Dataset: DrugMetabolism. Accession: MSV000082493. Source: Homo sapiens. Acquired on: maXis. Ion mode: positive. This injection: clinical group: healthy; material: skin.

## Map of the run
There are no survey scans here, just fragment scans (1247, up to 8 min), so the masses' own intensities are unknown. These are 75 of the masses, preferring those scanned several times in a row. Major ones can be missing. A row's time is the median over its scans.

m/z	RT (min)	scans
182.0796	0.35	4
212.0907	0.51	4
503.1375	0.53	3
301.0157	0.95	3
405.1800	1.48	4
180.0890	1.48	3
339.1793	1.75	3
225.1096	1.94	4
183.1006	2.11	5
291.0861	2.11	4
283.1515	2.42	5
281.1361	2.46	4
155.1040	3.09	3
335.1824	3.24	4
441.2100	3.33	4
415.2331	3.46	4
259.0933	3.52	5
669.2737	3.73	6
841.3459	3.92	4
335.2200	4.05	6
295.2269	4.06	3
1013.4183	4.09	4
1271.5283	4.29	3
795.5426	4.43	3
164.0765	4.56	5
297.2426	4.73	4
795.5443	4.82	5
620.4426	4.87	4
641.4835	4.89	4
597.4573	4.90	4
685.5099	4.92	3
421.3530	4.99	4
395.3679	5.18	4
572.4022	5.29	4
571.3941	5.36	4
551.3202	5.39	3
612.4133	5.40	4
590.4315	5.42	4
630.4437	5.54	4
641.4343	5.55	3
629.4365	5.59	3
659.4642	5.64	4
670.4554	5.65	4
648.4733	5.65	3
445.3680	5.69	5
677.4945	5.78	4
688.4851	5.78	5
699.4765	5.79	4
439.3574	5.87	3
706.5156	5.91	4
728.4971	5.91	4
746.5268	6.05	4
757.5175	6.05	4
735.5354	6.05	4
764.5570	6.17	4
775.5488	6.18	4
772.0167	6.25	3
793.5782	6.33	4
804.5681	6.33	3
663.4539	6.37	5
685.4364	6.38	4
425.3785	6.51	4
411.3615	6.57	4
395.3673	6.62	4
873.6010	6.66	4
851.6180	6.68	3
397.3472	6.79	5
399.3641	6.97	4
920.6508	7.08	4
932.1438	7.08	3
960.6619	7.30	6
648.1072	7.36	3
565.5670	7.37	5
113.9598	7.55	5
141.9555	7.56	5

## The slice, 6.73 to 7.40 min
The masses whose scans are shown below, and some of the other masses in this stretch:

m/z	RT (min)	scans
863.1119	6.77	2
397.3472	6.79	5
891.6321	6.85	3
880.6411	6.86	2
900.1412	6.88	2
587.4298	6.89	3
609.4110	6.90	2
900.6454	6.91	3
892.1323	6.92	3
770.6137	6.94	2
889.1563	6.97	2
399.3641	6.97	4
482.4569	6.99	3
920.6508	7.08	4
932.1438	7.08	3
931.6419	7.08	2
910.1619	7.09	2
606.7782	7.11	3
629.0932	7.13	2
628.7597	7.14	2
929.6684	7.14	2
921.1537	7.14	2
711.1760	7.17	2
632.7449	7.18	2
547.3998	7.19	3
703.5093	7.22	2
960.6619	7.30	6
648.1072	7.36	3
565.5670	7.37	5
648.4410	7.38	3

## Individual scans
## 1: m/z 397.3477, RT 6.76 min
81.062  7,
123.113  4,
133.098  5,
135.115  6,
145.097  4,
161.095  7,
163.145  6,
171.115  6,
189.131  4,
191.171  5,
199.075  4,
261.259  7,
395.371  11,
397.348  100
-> Best ion formula, uncertain: C28H45O+. This scan alone may not settle the call.

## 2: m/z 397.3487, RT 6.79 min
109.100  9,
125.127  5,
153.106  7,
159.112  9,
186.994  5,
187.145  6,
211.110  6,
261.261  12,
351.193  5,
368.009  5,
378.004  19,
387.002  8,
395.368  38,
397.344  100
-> Best ion formula, uncertain: C28H45O+. This scan alone may not settle the call.

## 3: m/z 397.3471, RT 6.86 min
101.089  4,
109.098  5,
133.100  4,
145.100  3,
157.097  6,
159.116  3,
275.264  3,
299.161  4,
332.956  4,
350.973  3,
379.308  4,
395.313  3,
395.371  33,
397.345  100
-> Composition C28H45O+; not identified further. This scan alone may not settle the call.

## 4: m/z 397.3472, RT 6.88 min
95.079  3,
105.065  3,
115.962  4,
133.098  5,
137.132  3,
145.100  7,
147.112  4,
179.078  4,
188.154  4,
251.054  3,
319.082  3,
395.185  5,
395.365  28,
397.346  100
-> Composition C28H45O+; not identified further. This scan alone may not settle the call.

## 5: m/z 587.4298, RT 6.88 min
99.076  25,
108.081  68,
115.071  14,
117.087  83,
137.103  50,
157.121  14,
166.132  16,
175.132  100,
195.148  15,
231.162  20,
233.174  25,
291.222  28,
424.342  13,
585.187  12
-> Low-mass fragments fit 108.081 C7H10N+.

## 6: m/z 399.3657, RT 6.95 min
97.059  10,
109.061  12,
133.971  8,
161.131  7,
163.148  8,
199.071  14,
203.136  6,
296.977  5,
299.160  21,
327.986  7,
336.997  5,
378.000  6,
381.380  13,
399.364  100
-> Best ion formula, uncertain: C28H47O+. This scan alone may not settle the call.

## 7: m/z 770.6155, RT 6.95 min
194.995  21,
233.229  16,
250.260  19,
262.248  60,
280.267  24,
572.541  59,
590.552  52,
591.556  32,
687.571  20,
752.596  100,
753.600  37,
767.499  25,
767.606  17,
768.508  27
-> C44H84NO9+; most likely C44H83NO9 as [M+H]+. No structure assigned.
Peak formulas, by exact mass: m/z 572.541 C38H70NO2+ (loss of C6H14O7); m/z 590.552 C38H72NO3+ (loss of C6H12O6); m/z 687.571 C40H79O8+ (loss of C4H5NO); m/z 752.596 C44H82NO8+ (loss of H2O)

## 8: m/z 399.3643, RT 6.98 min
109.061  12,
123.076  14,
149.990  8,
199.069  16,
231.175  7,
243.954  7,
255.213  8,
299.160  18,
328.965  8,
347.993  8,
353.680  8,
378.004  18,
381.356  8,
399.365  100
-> Best ion formula, uncertain: C28H47O+. This scan alone may not settle the call.

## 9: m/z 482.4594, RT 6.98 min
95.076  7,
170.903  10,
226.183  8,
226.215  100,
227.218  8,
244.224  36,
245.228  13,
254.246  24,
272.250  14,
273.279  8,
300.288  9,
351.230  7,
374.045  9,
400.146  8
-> C30H60NO3+; most likely C30H59NO3 as [M+H]+. No structure assigned. Likely class: Fatty Acyls. This scan alone may not settle the call.
Peak formulas, by exact mass: m/z 226.215 C14H28NO+; m/z 244.224 C14H30NO2+; m/z 254.246 C16H32NO+; m/z 273.279 C17H37O2+; m/z 300.288 C18H38NO2+ (loss of C12H22O)

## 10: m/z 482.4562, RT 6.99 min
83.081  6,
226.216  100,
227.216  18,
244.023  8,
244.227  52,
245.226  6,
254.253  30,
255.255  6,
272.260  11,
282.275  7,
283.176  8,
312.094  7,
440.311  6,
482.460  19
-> C30H60NO3+; most likely C30H59NO3 as [M+H]+. No structure assigned. Likely class: Fatty Acyls. This scan alone may not settle the call.
Peak formulas, by exact mass: m/z 226.216 C14H28NO+; m/z 244.227 C14H30NO2+; m/z 245.226 C18H29+; m/z 272.260 C16H34NO2+; m/z 282.275 C18H36NO+

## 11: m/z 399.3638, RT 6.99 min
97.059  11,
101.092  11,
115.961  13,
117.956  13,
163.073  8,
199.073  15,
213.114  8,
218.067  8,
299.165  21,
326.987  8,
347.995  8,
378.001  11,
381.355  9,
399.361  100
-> Best ion formula, uncertain: C28H47O+. This scan alone may not settle the call.

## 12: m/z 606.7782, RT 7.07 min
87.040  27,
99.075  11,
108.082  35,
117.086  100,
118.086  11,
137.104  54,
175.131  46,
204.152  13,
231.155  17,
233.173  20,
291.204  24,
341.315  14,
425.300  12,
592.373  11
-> Low-mass fragments fit 118.086 C5H12NO2+, 108.082 C7H10N+.

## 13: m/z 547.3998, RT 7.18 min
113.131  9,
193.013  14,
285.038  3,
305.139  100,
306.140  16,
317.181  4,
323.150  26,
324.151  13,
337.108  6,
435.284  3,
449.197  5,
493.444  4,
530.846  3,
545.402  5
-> C33H55O6+; most likely C33H54O6 as [M+H]+. No structure assigned. Likely class: Benzene and substituted derivatives.
Peak formulas, by exact mass: m/z 113.131 C8H17+; m/z 193.013 C9H5O5+; m/z 305.139 C17H21O5+; m/z 323.150 C17H23O6+

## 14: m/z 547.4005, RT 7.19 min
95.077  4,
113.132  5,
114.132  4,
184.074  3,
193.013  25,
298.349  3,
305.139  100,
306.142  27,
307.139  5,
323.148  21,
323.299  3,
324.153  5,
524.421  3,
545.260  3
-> C33H55O6+; most likely C33H54O6 as [M+H]+. No structure assigned.
Peak formulas, by exact mass: m/z 113.132 C8H17+; m/z 193.013 C9H5O5+; m/z 305.139 C17H21O5+; m/z 323.148 C17H23O6+

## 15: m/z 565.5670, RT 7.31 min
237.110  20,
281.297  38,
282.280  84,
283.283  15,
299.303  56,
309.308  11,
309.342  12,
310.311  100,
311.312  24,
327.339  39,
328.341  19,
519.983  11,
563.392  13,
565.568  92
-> Best ion formula, uncertain: C36H73N2O2+.
Peak formulas, by exact mass: m/z 282.280 C18H36NO+; m/z 299.303 C18H39N2O+; m/z 310.311 C20H40NO+; m/z 327.339 C20H43N2O+; m/z 565.568 C36H73N2O2+ (precursor)
Structure candidates for C36H72N2O2 [M+H]+, most likely first: N-[2-(hexadecanoylamino)ethyl]octadecanamide, CCCCCCCCCCCCCCCCCC(=O)NCCNC(=O)CCCCCCCCCCCCCCC 0.35; N-[4-(hexadecanoylamino)butyl]hexadecanamide, CCCCCCCCCCCCCCCC(=O)NCCCCNC(=O)CCCCCCCCCCCCCCC 0.06; something else 0.59

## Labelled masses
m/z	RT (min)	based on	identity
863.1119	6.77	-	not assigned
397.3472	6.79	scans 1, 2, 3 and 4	tentatively C28H45O+
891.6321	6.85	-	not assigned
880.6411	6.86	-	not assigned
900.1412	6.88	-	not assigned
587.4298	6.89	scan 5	not assigned
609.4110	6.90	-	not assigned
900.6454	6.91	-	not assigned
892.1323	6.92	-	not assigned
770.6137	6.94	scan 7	probably C44H83NO9 [M+H]+
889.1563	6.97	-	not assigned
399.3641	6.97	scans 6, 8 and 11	tentatively C28H47O+
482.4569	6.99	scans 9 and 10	probably C30H59NO3 [M+H]+
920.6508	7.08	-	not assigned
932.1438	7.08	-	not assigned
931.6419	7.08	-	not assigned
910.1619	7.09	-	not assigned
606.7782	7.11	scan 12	not assigned
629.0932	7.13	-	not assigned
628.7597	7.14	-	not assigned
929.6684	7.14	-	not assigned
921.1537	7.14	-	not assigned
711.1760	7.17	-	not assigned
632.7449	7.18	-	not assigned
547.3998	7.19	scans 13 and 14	probably C33H54O6 [M+H]+
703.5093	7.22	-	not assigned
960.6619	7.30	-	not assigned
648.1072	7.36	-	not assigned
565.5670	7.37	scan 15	tentatively C36H73N2O2+
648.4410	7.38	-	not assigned